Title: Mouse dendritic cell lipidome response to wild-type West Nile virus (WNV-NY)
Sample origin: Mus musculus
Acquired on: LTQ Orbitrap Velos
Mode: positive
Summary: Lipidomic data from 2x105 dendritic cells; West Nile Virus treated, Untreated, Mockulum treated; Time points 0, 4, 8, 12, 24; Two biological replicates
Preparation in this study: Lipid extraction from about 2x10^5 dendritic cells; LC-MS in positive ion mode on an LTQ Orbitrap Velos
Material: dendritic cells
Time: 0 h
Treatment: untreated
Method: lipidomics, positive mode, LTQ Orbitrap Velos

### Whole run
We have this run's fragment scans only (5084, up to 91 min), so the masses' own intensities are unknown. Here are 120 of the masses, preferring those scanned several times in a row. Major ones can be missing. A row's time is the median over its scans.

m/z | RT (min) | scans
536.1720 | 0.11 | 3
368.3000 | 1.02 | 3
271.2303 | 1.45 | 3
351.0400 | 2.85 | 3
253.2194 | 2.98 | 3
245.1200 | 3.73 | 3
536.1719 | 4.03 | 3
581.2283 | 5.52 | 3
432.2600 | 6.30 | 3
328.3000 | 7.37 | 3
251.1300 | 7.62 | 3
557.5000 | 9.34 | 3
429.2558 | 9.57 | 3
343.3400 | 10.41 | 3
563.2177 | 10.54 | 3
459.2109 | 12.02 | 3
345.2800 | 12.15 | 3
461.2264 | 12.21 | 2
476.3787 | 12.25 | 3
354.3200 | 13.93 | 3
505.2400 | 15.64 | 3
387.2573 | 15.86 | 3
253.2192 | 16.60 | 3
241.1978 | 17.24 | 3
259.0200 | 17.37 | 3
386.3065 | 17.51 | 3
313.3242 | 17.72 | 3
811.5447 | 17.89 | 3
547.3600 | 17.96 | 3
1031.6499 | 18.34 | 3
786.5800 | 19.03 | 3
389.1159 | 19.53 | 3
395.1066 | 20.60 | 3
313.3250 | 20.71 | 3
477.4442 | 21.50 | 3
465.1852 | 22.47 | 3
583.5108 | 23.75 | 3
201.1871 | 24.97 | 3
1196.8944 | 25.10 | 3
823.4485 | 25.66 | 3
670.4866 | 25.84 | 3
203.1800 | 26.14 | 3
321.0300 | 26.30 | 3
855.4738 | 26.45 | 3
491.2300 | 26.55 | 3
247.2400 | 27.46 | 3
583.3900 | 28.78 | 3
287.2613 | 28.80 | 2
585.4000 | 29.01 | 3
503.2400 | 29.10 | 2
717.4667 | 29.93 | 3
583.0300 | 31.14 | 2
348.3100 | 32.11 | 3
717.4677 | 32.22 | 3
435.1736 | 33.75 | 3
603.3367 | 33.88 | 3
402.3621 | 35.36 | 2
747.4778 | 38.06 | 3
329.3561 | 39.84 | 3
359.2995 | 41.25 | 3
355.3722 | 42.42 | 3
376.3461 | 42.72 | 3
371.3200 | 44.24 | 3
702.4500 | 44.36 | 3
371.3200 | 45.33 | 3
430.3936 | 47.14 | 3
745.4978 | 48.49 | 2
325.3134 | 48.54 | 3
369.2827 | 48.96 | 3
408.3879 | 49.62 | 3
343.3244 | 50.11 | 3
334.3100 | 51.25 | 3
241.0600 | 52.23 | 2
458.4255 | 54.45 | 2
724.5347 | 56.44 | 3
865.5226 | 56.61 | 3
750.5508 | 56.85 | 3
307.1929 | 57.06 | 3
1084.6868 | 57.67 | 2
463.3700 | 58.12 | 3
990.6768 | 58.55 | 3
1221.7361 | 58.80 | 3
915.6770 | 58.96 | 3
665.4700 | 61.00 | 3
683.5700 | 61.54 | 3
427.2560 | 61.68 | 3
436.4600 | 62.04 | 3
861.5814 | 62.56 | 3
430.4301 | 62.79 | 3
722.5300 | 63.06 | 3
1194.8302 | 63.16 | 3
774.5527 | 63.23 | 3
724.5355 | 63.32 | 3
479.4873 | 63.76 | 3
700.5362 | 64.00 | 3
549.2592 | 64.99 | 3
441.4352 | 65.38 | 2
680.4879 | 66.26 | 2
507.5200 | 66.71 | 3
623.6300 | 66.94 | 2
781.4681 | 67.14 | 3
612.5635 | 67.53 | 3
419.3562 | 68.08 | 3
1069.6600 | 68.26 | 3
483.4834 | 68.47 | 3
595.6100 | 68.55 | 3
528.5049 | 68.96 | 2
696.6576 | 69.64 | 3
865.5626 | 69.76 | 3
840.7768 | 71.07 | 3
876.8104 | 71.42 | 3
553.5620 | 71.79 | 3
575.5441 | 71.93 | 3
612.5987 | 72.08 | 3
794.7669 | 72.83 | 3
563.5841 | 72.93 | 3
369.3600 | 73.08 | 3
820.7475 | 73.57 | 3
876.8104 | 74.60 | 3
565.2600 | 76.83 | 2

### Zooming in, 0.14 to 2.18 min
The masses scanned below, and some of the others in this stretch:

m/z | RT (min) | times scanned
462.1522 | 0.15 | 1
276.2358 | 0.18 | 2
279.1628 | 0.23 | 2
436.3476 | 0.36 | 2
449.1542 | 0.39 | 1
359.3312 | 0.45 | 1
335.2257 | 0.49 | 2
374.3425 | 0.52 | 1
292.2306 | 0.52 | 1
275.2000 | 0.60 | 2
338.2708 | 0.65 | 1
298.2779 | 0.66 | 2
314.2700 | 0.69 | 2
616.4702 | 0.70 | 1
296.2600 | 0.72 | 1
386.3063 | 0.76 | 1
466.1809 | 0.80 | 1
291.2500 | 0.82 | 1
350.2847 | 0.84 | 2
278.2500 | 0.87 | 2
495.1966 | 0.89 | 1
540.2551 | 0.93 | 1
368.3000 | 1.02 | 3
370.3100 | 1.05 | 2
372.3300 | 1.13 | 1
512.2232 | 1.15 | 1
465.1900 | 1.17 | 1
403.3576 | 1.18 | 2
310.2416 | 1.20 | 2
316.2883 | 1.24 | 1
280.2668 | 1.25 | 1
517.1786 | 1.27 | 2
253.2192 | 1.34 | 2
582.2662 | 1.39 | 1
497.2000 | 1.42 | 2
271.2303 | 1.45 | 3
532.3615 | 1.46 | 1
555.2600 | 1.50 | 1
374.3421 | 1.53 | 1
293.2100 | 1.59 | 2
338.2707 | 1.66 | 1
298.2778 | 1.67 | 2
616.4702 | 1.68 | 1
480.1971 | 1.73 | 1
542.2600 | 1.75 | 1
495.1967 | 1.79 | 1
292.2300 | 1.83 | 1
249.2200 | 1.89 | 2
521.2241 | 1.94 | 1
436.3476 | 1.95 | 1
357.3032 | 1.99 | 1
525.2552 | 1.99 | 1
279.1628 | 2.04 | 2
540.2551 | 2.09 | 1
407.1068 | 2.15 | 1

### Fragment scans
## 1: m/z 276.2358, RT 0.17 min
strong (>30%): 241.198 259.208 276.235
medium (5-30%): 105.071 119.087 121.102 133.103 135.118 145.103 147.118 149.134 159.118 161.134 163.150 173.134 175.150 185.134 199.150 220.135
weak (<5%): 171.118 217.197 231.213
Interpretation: The ion is C18H30NO+. (p = 0.91).
Peaks:
  105.071 = C8H9+
  119.087 = C9H11+
  121.102 = C9H13+
  133.103 = C10H13+
  135.118 = C10H15+
  145.103 = C11H13+
  147.118 = C11H15+
  149.134 = C11H17+
  159.118 = C12H15+
  161.134 = C12H17+
  163.150 = C12H19+
  173.134 = C13H17+
  175.150 = C13H19+
  199.150 = C15H19+
  217.197 = C16H25+ (loss of C2H5NO)
  231.213 = C17H27+ (loss of CH3NO)
  241.198 = C18H25+ (loss of H2O + NH3)
  259.208 = C18H27O+ (loss of NH3)
  276.235 = precursor

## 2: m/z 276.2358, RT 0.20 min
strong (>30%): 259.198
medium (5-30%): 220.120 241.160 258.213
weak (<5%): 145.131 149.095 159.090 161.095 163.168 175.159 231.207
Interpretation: Best ion formula, uncertain: C18H30NO+. This scan alone may not settle the call. Much of the strong signal is not assigned to this ion.

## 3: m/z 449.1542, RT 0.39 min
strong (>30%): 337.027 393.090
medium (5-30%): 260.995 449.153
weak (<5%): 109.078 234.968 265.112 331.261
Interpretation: Best ion formula, uncertain: C19H31O8P2+. This scan alone may not settle the call. (p = 0.65).
Peaks:
  260.995 = C5H11O8P2+
  337.027 = C11H15O8P2+
  393.090 = C15H23O8P2+ (loss of C4H8)
  449.153 = precursor
Chance of each structure for C19H30O8P2 [M+H]+:
  0.32 CC(C)(C)c1ccc(OP2(=O)OCC3(COP(=O)(O)OC3)CO2)c(C(C)(C)C)c1
  0.68 none of these

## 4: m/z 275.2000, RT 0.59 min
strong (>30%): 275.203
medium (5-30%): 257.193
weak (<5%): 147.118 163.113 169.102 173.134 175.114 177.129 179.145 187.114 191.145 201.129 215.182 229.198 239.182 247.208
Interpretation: Best ion formula, uncertain: C18H27O2+. (p = 0.80).
Peaks:
  163.113 = C11H15O+
  175.114 = C12H15O+
  177.129 = C12H17O+ (loss of C6H10O)
  179.145 = C12H19O+ (loss of C6H8O)
  187.114 = C13H15O+ (loss of C5H12O)
  191.145 = C13H19O+ (loss of C5H8O)
  229.198 = C17H25+ (loss of CH2O2)
  239.182 = C18H23+ (loss of 2 H2O)
  247.208 = C17H27O+ (loss of CO)
  257.193 = C18H25O+ (loss of H2O)
  275.203 = precursor
Chance of each structure for C18H26O2 [M+H]+:
  0.10 Nandrolone, CC12CCC3C4CCC(=O)C=C4CCC3C1CCC2O
  0.07 CC12CCC3C4=CC(=O)CCC4CCC3C1CCC2O
  0.83 none of these

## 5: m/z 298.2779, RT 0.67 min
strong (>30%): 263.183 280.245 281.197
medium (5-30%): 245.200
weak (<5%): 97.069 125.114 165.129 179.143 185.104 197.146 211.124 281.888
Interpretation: The ion is C18H36NO2+. This scan alone may not settle the call. Much of the strong signal is not assigned to this ion.

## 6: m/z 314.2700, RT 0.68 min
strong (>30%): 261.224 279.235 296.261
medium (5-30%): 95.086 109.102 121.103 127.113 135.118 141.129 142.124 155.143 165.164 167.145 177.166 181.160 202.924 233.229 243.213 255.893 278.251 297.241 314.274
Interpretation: The ion is C18H36NO3+. (p = 1.00).
Peaks:
  95.086 = C7H11+
  109.102 = C8H13+
  121.103 = C9H13+
  127.113 = C8H15O+
  135.118 = C10H15+
  141.129 = C9H17O+
  155.143 = C10H19O+
  165.164 = C12H21+
  167.145 = C11H19O+
  181.160 = C12H21O+
  233.229 = C17H29+
  243.213 = C18H27+
  261.224 = C18H29O+ (loss of 2 H2O + NH3)
  278.251 = C18H32NO+ (loss of 2 H2O)
  279.235 = C18H31O2+ (loss of H2O + NH3)
  296.261 = C18H34NO2+ (loss of H2O)
  314.274 = precursor

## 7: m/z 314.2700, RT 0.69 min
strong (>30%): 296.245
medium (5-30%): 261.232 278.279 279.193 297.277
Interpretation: The ion is C18H36NO3+. This scan alone may not settle the call. Much of the strong signal is not assigned to this ion.

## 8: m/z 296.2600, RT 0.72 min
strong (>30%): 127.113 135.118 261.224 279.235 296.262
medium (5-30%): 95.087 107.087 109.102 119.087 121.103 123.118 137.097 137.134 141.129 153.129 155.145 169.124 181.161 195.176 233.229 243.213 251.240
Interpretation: Best ion formula, uncertain: C18H34NO2+. (p = 0.80).
Peaks:
  95.087 = C7H11+
  107.087 = C8H11+
  109.102 = C8H13+
  119.087 = C9H11+
  121.103 = C9H13+
  123.118 = C9H15+
  127.113 = C8H15O+
  135.118 = C10H15+
  137.097 = C9H13O+
  137.134 = C10H17+
  141.129 = C9H17O+
  153.129 = C10H17O+
  155.145 = C10H19O+
  169.124 = C10H17O2+
  181.161 = C12H21O+
  195.176 = C13H23O+
  233.229 = C17H29+ (loss of CH5NO2)
  243.213 = C18H27+ (loss of 2 H2O + NH3)
  251.240 = C17H31O+ (loss of CH3NO)
  261.224 = C18H29O+ (loss of H2O + NH3)
  279.235 = C18H31O2+ (loss of NH3)
  296.262 = precursor

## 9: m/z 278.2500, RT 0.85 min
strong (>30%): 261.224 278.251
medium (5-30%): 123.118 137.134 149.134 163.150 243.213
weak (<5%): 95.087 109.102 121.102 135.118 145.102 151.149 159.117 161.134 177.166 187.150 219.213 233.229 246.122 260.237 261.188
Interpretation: The ion is C18H32NO+. (p = 0.98).
Peaks:
  95.087 = C7H11+
  109.102 = C8H13+
  121.102 = C9H13+
  123.118 = C9H15+
  135.118 = C10H15+
  137.134 = C10H17+
  149.134 = C11H17+
  151.149 = C11H19+
  163.150 = C12H19+
  177.166 = C13H21+
  219.213 = C16H27+ (loss of C2H5NO)
  233.229 = C17H29+ (loss of CH3NO)
  243.213 = C18H27+ (loss of H2O + NH3)
  261.224 = C18H29O+ (loss of NH3)
  278.251 = precursor

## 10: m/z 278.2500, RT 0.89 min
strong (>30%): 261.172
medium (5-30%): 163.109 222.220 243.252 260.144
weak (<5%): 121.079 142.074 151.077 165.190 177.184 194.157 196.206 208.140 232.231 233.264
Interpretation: The ion is C18H32NO+. This scan alone may not settle the call. Much of the strong signal is not assigned to this ion.

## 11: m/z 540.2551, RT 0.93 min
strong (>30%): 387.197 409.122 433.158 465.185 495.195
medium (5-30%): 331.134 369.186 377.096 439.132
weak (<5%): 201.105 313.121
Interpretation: Candidate ion formulas, none certain: C30H39NO6P+, score 0.08. Mass differences fit C2H7N to 495.195.

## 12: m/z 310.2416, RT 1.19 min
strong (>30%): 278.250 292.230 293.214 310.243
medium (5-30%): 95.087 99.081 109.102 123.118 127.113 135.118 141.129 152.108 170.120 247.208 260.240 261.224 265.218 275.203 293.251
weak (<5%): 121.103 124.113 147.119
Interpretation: The ion is C18H32NO3+. (p = 0.98).
Peaks:
  95.087 = C7H11+
  99.081 = C6H11O+
  109.102 = C8H13+
  121.103 = C9H13+
  123.118 = C9H15+
  124.113 = C8H14N+
  127.113 = C8H15O+
  135.118 = C10H15+
  141.129 = C9H17O+
  147.119 = C11H15+
  152.108 = C9H14NO+
  170.120 = C9H16NO2+
  247.208 = C17H27O+ (loss of CH5NO2)
  265.218 = C17H29O2+ (loss of CH3NO)
  275.203 = C18H27O2+ (loss of H2O + NH3)
  292.230 = C18H30NO2+ (loss of H2O)
  293.214 = C18H29O3+ (loss of NH3)
  310.243 = precursor

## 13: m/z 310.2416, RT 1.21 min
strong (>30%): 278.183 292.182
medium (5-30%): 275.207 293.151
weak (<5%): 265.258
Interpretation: The ion is C18H32NO3+. This scan alone may not settle the call. Much of the strong signal is not assigned to this ion.

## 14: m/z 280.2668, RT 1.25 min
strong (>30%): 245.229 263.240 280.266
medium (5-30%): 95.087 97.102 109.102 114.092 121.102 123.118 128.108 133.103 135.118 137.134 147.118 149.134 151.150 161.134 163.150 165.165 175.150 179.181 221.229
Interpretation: Tentatively the lipid FA 18:2 amide (C18H33NO, [M+H]+). (p = 0.56).
Peaks:
  95.087 = C7H11+
  97.102 = C7H13+
  109.102 = C8H13+
  114.092 = C6H12NO+
  121.102 = C9H13+
  123.118 = C9H15+
  128.108 = C7H14NO+
  133.103 = C10H13+
  135.118 = C10H15+
  137.134 = C10H17+
  147.118 = C11H15+
  149.134 = C11H17+
  151.150 = C11H19+
  163.150 = C12H19+
  165.165 = C12H21+
  179.181 = C13H23+
  221.229 = C16H29+ (loss of C2H5NO)
  245.229 = C18H29+ (loss of H2O + NH3)
  263.240 = C18H31O+ (loss of NH3)
  280.266 = precursor

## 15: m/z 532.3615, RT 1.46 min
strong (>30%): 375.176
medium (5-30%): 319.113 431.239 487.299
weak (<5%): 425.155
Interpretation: Candidate ion formulas, none certain: C31H51NO4P+, score 0.55. Top candidate: [M+H]+ of C31H50NO4P. If C31H51NO4P+: peaks explained: 487.299 C29H44O4P+, 431.239 C25H36O4P+, 375.176 C21H28O4P+, 319.113 C17H20O4P+.

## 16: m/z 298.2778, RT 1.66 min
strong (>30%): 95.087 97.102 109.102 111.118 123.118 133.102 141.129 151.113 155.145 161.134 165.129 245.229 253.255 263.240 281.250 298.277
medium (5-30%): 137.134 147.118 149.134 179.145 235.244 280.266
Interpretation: The ion is C18H36NO2+. (p = 0.98).
Peaks:
  95.087 = C7H11+
  97.102 = C7H13+
  109.102 = C8H13+
  111.118 = C8H15+
  123.118 = C9H15+
  133.102 = C10H13+
  137.134 = C10H17+
  141.129 = C9H17O+
  147.118 = C11H15+
  149.134 = C11H17+
  151.113 = C10H15O+
  155.145 = C10H19O+
  161.134 = C12H17+
  235.244 = C17H31+ (loss of CH5NO2)
  245.229 = C18H29+ (loss of 2 H2O + NH3)
  253.255 = C17H33O+ (loss of CH3NO)
  263.240 = C18H31O+ (loss of H2O + NH3)
  280.266 = C18H34NO+ (loss of H2O)
  281.250 = C18H33O2+ (loss of NH3)
  298.277 = precursor
Chance of each structure for C18H35NO2 [M+H]+:
  0.25 10-oxooctadecanamide, CCCCCCCCC(=O)CCCCCCCCC(N)=O
  0.08 8-(3-octyloxiran-2-yl)octanamide, CCCCCCCCC1OC1CCCCCCCC(N)=O
  0.67 none of these

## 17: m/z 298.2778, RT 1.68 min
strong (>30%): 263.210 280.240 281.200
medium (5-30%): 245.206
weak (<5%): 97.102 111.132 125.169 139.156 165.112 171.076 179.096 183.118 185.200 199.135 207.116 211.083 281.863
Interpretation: Best ion formula, uncertain: C18H36NO2+. Much of the strong signal is not assigned to this ion.

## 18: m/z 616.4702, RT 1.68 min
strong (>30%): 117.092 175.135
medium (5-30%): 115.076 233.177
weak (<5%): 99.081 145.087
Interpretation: PPG (10), CC(O)COC(C)COC(C)COC(C)COC(C)COC(C)COC(C)COC(C)COC(C)COC(C)CO or a close isomer (C30H62O11, [M+NH4]+). (p = 0.93). Class: Organooxygen compounds.
Peaks:
  115.076 = C6H11O2+
  117.092 = C6H13O2+
  175.135 = C9H19O3+
  233.177 = C12H25O4+
Chance of each structure for C30H62O11 [M+NH4]+:
  0.23 PPG (10), CC(O)COC(C)COC(C)COC(C)COC(C)COC(C)COC(C)COC(C)COC(C)COC(C)CO
  0.10 CC(O)COC(C)COC(C)COC(C)COC(C)COCC(C)OCC(C)OCC(C)OCC(C)OCC(C)O
  0.67 none of these

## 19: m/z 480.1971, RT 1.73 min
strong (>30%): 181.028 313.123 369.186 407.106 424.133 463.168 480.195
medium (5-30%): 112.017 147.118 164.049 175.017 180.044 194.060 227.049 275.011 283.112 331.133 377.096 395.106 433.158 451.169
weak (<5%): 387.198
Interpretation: Candidate ion formulas, none certain: C29H26N3O4+, score 0.18. Mass differences fit NH3 to 463.168, C4H8 to 424.133.

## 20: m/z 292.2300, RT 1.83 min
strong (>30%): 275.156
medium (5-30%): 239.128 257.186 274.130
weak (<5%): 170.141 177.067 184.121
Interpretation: The ion is C18H30NO2+. This scan alone may not settle the call. Much of the strong signal is not assigned to this ion.

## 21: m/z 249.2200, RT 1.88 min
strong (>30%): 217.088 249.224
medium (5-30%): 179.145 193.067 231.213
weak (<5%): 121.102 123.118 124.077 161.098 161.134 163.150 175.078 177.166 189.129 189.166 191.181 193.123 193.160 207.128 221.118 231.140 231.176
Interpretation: Best ion formula, uncertain: C17H29O+.

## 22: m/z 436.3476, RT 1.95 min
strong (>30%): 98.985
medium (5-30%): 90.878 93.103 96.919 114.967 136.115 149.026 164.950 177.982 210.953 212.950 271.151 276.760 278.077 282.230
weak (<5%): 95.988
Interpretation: Best ion formula, uncertain: C26H46NO4+. Much of the strong signal is not assigned to this ion.

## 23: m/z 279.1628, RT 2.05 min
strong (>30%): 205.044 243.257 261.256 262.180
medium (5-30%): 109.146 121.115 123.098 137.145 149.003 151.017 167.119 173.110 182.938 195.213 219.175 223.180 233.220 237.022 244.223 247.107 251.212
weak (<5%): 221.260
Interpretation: The ion is C16H23O4+. This scan alone may not settle the call. Much of the strong signal is not assigned to this ion.

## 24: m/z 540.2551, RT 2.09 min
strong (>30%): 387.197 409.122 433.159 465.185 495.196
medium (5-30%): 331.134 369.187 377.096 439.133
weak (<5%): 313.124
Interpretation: Candidate ion formulas, none certain: C30H39NO6P+, score 0.08. Mass differences fit C2H7N to 495.196.

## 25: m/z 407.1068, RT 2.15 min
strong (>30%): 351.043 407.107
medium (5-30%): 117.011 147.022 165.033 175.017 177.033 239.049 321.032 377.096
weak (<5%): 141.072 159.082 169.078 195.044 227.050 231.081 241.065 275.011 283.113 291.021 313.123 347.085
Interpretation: Mass differences fit CH2O to 377.096, C4H8 to 351.043.

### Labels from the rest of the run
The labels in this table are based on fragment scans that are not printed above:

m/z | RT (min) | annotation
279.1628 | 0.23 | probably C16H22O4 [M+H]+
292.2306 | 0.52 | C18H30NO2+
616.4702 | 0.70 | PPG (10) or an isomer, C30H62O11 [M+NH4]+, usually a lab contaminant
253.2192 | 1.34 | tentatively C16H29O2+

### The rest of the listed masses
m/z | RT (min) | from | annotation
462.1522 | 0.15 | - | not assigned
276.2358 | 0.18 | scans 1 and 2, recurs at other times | C18H30NO+ (perhaps background, or a peak's tail)
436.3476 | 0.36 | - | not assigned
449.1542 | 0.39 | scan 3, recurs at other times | tentatively C19H31O8P2+ (perhaps background, or a peak's tail)
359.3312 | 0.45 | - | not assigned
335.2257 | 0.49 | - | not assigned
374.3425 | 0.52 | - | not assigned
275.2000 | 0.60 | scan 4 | tentatively C18H27O2+
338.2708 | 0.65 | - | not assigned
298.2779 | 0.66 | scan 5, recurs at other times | probably C18H36NO2+ (the spectrum may be mixed) (perhaps background, or a peak's tail)
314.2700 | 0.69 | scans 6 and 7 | C18H36NO3+
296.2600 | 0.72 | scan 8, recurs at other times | tentatively C18H34NO2+ (perhaps background, or a peak's tail)
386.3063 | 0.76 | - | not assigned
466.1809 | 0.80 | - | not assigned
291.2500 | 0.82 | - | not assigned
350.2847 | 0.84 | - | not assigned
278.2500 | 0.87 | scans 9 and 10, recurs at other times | C18H32NO+ (perhaps background, or a peak's tail)
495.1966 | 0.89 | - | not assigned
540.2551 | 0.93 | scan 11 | not assigned
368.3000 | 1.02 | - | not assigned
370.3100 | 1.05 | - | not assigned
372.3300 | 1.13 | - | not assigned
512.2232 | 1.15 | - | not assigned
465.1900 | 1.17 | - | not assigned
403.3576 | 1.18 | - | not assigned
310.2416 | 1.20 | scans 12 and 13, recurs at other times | C18H32NO3+ (perhaps background, or a peak's tail)
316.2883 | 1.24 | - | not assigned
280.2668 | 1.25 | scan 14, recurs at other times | tentatively FA 18:2 amide, C18H33NO [M+H]+ (perhaps background, or a peak's tail)
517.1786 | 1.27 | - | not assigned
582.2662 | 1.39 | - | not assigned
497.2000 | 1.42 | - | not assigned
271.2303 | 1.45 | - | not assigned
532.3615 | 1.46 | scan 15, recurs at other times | not assigned (perhaps background, or a peak's tail)
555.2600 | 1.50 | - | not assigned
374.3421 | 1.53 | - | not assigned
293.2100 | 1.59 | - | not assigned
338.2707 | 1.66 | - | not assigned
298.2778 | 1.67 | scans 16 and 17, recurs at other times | C18H36NO2+ (perhaps background, or a peak's tail)
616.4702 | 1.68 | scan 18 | PPG (10) or an isomer, C30H62O11 [M+NH4]+, usually a lab contaminant
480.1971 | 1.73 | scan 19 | not assigned
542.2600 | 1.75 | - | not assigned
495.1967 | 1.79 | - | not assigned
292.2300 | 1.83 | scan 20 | probably C18H30NO2+ (the spectrum may be mixed)
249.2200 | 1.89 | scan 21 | tentatively C17H29O+
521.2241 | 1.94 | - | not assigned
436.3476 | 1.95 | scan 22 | tentatively C26H46NO4+ (the spectrum may be mixed)
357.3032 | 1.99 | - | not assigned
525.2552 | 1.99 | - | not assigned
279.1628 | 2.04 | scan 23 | probably C16H23O4+ (the spectrum may be mixed)
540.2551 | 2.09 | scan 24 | not assigned
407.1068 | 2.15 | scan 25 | not assigned